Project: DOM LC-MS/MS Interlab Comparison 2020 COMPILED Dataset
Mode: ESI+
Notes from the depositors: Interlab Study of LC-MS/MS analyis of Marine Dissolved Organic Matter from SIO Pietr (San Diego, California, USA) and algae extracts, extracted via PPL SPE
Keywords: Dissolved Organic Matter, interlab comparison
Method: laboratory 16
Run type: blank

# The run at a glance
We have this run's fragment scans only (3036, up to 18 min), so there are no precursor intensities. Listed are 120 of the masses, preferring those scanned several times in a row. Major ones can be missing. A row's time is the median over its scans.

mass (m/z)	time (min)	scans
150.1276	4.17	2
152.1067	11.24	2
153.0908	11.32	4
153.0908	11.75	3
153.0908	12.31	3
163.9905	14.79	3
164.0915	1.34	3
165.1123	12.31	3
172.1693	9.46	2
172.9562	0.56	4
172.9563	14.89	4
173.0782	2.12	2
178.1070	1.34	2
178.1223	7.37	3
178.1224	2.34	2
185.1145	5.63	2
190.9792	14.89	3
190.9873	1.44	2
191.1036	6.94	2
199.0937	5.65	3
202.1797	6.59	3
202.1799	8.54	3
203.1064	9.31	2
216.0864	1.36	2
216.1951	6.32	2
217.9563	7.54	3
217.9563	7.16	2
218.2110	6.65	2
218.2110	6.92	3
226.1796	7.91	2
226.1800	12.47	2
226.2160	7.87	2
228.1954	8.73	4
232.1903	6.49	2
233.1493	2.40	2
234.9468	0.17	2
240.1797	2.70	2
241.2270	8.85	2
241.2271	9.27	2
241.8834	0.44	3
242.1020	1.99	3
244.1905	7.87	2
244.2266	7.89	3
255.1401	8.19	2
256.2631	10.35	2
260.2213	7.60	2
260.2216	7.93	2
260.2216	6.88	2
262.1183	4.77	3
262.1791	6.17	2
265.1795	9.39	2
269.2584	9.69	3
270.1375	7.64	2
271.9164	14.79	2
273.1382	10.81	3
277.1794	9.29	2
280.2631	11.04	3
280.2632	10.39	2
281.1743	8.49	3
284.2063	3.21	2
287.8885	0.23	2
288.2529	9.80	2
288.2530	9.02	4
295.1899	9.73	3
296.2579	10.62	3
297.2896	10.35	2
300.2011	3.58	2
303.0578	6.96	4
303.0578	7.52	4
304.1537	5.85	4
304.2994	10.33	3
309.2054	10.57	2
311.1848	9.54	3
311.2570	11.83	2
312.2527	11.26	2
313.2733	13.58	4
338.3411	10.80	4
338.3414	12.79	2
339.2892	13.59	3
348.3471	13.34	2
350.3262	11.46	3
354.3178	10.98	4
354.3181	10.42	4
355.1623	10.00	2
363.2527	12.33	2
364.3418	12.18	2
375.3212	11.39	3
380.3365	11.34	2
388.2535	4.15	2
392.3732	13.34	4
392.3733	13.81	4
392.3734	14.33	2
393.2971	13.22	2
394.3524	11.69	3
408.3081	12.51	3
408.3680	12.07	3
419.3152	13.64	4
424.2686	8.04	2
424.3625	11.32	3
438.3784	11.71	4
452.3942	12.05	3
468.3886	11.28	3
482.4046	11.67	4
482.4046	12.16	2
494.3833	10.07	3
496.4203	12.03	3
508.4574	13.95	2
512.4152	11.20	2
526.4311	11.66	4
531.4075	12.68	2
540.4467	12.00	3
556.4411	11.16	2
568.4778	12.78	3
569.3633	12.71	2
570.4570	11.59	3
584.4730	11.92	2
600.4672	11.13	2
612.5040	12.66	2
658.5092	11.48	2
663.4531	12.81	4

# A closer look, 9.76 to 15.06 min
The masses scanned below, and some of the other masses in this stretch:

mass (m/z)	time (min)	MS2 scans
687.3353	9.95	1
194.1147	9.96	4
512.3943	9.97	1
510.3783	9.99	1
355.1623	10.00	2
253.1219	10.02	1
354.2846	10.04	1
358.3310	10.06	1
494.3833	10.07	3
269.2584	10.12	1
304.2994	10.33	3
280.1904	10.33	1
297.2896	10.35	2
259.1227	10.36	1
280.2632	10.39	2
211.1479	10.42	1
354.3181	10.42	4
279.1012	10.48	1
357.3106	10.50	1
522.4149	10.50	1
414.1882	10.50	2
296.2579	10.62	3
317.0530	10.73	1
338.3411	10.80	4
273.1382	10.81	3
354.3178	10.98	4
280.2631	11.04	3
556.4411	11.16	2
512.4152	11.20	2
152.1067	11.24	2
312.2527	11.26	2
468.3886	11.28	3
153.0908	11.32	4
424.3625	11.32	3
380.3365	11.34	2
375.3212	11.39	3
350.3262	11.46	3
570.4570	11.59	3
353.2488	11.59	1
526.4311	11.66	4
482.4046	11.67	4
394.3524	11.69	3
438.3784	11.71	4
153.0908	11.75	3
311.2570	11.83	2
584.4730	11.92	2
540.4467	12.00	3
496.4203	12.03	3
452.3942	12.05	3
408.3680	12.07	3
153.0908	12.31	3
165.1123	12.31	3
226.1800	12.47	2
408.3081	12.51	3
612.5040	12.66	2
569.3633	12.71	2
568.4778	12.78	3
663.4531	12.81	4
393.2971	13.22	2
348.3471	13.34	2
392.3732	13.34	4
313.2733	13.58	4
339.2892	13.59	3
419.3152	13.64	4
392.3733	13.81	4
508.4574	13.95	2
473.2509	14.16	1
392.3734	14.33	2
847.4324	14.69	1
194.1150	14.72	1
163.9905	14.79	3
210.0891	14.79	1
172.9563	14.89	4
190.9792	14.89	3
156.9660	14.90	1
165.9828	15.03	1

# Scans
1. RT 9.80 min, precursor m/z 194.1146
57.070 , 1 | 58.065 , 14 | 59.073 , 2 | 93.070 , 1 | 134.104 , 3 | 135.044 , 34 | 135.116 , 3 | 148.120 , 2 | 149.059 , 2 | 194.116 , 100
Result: Ion formula C9H17NNaO2+; adduct and structure open. This ion alone may not settle the call.

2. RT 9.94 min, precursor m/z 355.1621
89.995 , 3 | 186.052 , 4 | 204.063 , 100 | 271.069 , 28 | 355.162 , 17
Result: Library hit: Isoxaben; C18H24N2O4; [M+Na]+; CCC(C)(CC)c1cc(NC(=O)c2c(OC)cccc2OC)on1. Belongs to Benzenoids / Benzene and substituted derivatives.
Peak assignments: 89.995: C3HNNaO+; 186.052: C9H9NNaO2+; 204.063: C9H11NNaO3+; 271.069: C12H12N2NaO4+ (C6H12 lost); 355.162: precursor

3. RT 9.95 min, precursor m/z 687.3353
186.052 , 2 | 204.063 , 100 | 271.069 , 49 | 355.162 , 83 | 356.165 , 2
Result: Elutes with scan 2, and together they fit one molecule, C18H24N2O4, as [M+Na]+ there and [2M+Na]+ here. That would make the ion C36H48N4NaO8+.
Peak assignments: 204.063: C9H11NNaO3+; 271.069: C12H12N2NaO4+; 355.162: C18H24N2NaO4+

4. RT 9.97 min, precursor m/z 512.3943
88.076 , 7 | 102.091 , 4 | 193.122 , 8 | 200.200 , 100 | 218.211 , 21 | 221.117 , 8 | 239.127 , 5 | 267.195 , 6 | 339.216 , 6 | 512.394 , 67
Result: Ion formula probably C29H54NO6+.
Peak assignments: 88.076: C4H10NO+; 102.091: C5H12NO+; 193.122: C12H17O2+; 200.200: C12H26NO+; 218.211: C12H28NO2+; 221.117: C13H17O3+; 239.127: C13H19O4+; 267.195: C16H27O3+; 339.216: C19H31O5+; 512.394: precursor

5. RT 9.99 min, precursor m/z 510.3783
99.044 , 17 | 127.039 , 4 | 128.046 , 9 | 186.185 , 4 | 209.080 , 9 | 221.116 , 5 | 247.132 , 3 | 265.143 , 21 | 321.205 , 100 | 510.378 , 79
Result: Ion formula probably C29H52NO6+. This ion alone may not settle the call.
Peak assignments: 99.044: C5H7O2+; 186.185: C11H24NO+; 209.080: C11H13O4+; 221.116: C13H17O3+; 265.143: C15H21O4+; 321.205: C19H29O4+; 510.378: precursor

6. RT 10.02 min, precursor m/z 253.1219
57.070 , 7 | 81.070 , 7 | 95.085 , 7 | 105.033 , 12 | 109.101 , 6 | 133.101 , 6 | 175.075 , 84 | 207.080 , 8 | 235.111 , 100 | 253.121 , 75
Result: Likely formula C17H16O2 ([M+H]+, ion C17H17O2+).
Peak assignments: 57.070: C4H9+; 81.070: C6H9+; 95.085: C7H11+; 105.033: C7H5O+; 133.101: C10H13+; 175.075: C11H11O2+ (C6H6 lost); 207.080: C15H11O+ (C2H6O lost); 235.111: C17H15O+ (H2O lost); 253.121: precursor

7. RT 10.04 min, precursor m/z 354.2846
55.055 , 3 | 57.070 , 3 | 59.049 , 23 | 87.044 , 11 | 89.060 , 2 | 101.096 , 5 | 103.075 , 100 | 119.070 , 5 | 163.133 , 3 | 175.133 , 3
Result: Likely formula C17H36O6 ([M+NH4]+, ion C17H40NO6+). Likely class: Organooxygen compounds.
Peak assignments: 59.049: C3H7O+; 87.044: C4H7O2+; 101.096: C6H13O+; 103.075: C5H11O2+; 119.070: C5H11O3+
Structure candidates for C17H36O6 [M+NH4]+, most likely first: 0.42 CCCCOCCOCCOCOCCOCCOCCCC; 0.58 none of these

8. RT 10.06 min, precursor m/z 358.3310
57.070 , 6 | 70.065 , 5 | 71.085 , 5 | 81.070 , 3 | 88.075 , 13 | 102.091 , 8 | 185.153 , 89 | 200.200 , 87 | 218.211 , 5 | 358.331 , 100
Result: Likely formula C21H43NO3 ([M+H]+, ion C21H44NO3+). Likely class: Fatty Acyls.
Peak assignments: 57.070: C4H9+; 70.065: C4H8N+; 71.085: C5H11+; 88.075: C4H10NO+; 102.091: C5H12NO+; 185.153: C11H21O2+; 200.200: C12H26NO+; 218.211: C12H28NO2+; 358.331: precursor
Structure candidates for C21H43NO3 [M+H]+, most likely first: 0.16 CCCCCCCCC(=O)OCCN(CCO)CCCCCCCC (in silico); 0.84 none of these

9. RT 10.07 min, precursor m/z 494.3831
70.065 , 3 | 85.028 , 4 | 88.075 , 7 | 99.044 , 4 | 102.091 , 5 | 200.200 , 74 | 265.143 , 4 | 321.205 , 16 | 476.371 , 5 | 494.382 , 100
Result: Likely formula C29H51NO5 ([M+H]+, ion C29H52NO5+).
Peak assignments: 85.028: C4H5O2+; 88.075: C4H10NO+; 99.044: C5H7O2+; 102.091: C5H12NO+; 200.200: C12H26NO+; 265.143: C15H21O4+; 321.205: C19H29O4+; 476.371: C29H50NO4+ (H2O lost); 494.382: precursor

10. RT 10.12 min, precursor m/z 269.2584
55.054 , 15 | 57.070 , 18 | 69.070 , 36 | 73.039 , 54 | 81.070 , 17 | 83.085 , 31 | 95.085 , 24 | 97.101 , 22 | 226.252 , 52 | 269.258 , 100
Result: Likely formula C16H32N2O ([M+H]+, ion C16H33N2O+).
Peak assignments: 55.054: C4H7+; 57.070: C4H9+; 69.070: C5H9+; 73.039: C2H5N2O+; 81.070: C6H9+; 83.085: C6H11+; 95.085: C7H11+; 97.101: C7H13+; 226.252: C15H32N+ (HNCO lost); 269.258: precursor

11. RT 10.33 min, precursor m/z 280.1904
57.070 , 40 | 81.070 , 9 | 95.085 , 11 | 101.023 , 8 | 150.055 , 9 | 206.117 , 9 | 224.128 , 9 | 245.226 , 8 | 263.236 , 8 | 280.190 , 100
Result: Ion formula C16H26NO3+; adduct and structure open.
Peak assignments: 57.070: C4H9+; 81.070: C6H9+; 95.085: C7H11+; 101.023: C4H5O3+; 150.055: C8H8NO2+; 206.117: C12H16NO2+ (C4H10O lost); 224.128: C12H18NO3+ (C4H8 lost); 280.190: precursor

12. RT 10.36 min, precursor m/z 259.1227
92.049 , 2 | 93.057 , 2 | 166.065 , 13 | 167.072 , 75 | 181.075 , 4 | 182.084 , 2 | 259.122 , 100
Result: Likely formula C18H14N2 ([M+H]+, ion C18H15N2+). Likely class: Indoles and derivatives.
Peak assignments: 166.065: C12H8N+ (C6H7N lost); 167.072: C12H9N+•; 181.075: C12H9N2+ (C6H6 lost); 259.122: precursor
Structure candidates for C18H14N2 [M+H]+, most likely first: 0.39 N-phenylcarbazol-9-amine, c1ccc(Nn2c3ccccc3c3ccccc32)cc1; 0.61 none of these

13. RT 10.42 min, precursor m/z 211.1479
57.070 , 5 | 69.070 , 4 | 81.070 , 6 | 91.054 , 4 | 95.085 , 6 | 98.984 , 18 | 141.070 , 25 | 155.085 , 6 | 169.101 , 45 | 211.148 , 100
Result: Ion formula C16H19+; adduct and structure open.
Peak assignments: 57.070: C4H9+; 69.070: C5H9+; 81.070: C6H9+; 91.054: C7H7+; 95.085: C7H11+; 141.070: C11H9+ (C5H10 lost); 155.085: C12H11+ (C4H8 lost); 169.101: C13H13+ (C3H6 lost); 211.148: precursor

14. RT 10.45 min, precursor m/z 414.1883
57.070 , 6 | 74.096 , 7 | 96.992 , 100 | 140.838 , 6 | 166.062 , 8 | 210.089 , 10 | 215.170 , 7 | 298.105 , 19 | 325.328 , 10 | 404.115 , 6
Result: Candidate ion formulas, none certain: C16H33NO9P+ 0.51. Top candidate: [M+H]+ of C16H32NO9P. If C16H33NO9P+: peaks explained: 298.105 C10H21NO7P+, 210.089 C7H17NO4P+, 166.062 C5H13NO3P+, 96.992 C4HO3+, 74.096 C4H12N+, 57.070 C4H9+.

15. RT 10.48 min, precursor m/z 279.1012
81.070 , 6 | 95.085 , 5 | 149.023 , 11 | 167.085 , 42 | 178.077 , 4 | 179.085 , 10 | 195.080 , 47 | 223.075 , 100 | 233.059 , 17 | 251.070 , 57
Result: Ion formula C18H15O3+; adduct and structure open.
Peak assignments: 81.070: C6H9+; 149.023: C8H5O3+; 167.085: C13H11+; 179.085: C14H11+; 195.080: C14H11O+ (C4H4O2 lost); 223.075: C15H11O2+ (C3H4O lost); 233.059: C16H9O2+ (C2H6O lost); 251.070: C16H11O3+ (C2H4 lost)

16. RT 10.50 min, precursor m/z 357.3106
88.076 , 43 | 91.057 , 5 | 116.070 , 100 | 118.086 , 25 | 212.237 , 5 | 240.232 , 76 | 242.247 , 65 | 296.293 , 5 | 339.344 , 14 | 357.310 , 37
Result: Ion formula C20H41N2O3+; adduct and structure open.
Peak assignments: 88.076: C4H10NO+; 116.070: C5H10NO2+; 118.086: C5H12NO2+; 212.237: C14H30N+; 240.232: C15H30NO+; 242.247: C15H32NO+; 296.293: C19H38NO+ (CH3NO2 lost); 357.310: precursor

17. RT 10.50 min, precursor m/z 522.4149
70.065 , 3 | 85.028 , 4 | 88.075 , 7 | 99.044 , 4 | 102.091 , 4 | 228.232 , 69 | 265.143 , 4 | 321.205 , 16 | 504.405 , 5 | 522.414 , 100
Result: Ion formula probably C31H56NO5+.
Peak assignments: 70.065: C4H8N+; 85.028: C4H5O2+; 88.075: C4H10NO+; 99.044: C5H7O2+; 102.091: C5H12NO+; 228.232: C14H30NO+; 265.143: C15H21O4+; 321.205: C19H29O4+; 522.414: precursor

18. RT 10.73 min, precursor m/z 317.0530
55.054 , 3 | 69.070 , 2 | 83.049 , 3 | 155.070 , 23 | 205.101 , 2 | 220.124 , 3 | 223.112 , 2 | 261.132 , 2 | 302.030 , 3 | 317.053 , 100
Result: Candidate ion formulas, none certain: C12H14ClN2O6+ 0.55; C9H17O10S+ 0.15. Top candidate: [M+H]+ of C12H13ClN2O6. If C12H14ClN2O6+: assigned ions: 155.070 C8H11O3+, 83.049 C5H7O+, 69.070 C5H9+, 55.054 C4H7+.

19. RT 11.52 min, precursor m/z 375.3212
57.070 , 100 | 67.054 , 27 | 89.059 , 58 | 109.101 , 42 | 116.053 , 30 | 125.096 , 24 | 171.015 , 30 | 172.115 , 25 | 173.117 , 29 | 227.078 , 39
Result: Ion formula probably C20H43N2O4+. This ion alone may not settle the call.
Peak assignments: 57.070: C4H9+; 67.054: C5H7+; 109.101: C8H13+; 125.096: C8H13O+; 173.117: C9H17O3+

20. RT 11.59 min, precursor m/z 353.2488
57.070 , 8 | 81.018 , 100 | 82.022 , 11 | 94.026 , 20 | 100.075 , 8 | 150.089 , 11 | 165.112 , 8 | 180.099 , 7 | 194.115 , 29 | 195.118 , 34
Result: Ion formula probably C18H35NNaO4+. The selected precursor is its M+1 isotope peak.

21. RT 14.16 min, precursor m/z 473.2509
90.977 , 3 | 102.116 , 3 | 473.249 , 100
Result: Ion formula C22H42KO8+; adduct and structure open. This ion alone may not settle the call.

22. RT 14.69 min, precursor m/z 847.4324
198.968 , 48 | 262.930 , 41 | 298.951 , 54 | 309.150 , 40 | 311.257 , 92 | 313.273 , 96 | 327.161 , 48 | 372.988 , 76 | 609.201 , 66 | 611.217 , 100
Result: No annotation.

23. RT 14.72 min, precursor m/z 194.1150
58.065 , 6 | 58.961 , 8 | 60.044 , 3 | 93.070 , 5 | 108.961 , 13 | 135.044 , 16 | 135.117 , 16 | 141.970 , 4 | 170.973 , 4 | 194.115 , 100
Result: Ion formula C9H17NNaO2+; adduct and structure open. This ion alone may not settle the call.

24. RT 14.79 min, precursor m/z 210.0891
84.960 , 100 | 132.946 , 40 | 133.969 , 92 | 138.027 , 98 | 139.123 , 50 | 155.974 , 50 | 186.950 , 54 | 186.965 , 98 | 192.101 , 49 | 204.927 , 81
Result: Ion formula probably C9H17KNO2+. This ion alone may not settle the call.

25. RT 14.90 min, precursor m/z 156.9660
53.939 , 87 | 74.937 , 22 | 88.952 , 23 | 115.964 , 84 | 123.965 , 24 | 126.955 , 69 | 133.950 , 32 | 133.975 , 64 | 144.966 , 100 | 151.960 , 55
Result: Reads as inorganic or metal-containing ion.

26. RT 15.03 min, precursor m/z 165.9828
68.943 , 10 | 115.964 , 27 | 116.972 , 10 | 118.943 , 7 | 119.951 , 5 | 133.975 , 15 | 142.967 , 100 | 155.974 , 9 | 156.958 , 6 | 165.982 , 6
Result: Reads as inorganic or metal-containing ion.

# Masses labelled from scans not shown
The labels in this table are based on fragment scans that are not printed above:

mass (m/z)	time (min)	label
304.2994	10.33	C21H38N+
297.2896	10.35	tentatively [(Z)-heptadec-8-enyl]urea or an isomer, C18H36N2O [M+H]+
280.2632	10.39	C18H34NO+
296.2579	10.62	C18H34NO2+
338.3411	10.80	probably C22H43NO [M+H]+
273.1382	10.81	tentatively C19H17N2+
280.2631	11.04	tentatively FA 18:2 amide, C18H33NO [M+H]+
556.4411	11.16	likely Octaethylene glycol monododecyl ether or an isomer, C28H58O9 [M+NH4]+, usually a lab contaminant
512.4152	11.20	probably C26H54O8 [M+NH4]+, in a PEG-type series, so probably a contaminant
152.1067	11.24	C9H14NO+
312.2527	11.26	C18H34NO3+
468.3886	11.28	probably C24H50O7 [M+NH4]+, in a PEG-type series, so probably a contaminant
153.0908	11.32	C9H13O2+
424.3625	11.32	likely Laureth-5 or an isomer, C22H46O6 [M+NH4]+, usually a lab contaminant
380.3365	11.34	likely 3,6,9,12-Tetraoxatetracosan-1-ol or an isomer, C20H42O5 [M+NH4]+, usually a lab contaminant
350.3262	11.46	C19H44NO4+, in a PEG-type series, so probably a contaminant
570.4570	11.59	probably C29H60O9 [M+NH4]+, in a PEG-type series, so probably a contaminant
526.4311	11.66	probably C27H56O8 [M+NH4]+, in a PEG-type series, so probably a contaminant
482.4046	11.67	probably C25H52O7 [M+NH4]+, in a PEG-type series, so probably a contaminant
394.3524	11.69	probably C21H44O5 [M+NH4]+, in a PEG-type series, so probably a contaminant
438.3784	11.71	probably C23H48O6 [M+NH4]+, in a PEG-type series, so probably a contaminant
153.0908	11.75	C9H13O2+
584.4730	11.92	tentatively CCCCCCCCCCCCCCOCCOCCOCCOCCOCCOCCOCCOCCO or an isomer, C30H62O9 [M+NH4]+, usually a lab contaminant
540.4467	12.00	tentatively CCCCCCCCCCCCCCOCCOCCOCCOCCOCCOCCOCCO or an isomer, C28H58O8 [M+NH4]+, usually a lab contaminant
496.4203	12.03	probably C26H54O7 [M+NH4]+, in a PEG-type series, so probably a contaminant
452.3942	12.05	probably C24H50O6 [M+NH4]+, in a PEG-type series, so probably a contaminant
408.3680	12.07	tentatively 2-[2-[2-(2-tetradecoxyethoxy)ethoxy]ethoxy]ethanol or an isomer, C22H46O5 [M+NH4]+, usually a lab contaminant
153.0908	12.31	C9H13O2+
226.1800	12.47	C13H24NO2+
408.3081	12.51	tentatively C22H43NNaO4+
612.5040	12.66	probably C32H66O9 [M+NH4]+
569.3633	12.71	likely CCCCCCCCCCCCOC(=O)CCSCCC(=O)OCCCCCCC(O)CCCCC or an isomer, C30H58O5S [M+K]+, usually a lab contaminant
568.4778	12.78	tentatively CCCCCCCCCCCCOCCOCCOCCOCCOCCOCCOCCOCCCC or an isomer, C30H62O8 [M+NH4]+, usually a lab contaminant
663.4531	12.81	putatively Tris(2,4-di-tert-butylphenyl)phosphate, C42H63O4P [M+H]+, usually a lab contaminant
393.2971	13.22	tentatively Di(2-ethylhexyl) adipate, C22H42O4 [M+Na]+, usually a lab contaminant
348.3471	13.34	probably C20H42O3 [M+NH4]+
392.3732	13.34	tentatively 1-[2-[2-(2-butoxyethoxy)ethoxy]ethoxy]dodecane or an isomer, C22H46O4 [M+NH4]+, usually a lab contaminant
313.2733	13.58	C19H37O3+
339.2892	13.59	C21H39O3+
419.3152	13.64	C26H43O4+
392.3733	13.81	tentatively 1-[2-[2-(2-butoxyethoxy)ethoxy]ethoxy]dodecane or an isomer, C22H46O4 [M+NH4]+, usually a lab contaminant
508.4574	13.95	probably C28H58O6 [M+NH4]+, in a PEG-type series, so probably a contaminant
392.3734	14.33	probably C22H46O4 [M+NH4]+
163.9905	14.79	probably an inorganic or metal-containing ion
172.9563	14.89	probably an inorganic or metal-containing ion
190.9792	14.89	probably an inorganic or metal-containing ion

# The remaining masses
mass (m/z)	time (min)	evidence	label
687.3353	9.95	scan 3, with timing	probably [2M+Na]+ of the molecule that gives 355.1623 (putatively Isoxaben)
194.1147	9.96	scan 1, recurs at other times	probably C9H17NNaO2+ (perhaps background, or a peak's tail)
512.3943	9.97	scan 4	tentatively C29H54NO6+
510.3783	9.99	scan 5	tentatively C29H52NO6+
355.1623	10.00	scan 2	putatively Isoxaben, C18H24N2O4 [M+Na]+
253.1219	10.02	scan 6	probably C17H16O2 [M+H]+
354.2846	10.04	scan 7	probably C17H36O6 [M+NH4]+
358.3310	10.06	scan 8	probably C21H43NO3 [M+H]+
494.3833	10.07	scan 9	probably C29H51NO5 [M+H]+
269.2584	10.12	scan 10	probably C16H32N2O [M+H]+
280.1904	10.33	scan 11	C16H26NO3+
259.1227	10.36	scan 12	probably C18H14N2 [M+H]+
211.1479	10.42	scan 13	C16H19+
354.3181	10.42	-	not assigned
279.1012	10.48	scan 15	C18H15O3+
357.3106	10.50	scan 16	C20H41N2O3+
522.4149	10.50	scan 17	tentatively C31H56NO5+
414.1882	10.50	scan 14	not assigned
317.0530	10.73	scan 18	not assigned
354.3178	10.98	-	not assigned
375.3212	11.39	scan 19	tentatively C20H43N2O4+
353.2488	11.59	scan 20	perhaps an isotope peak of C18H35NNaO4+
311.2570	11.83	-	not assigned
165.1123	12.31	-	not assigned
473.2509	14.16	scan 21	probably C22H42KO8+
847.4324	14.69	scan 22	not assigned
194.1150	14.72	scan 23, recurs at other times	probably C9H17NNaO2+ (perhaps background, or a peak's tail)
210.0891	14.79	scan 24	tentatively C9H17KNO2+
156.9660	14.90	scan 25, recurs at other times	probably an inorganic or metal-containing ion (perhaps background, or a peak's tail)
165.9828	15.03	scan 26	probably an inorganic or metal-containing ion

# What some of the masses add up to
- At 10.00 min, 2 masses probably come from one molecule, putatively Isoxaben (C18H24N2O4): 355.1623 [M+Na]+ and 687.3353 [2M+Na]+.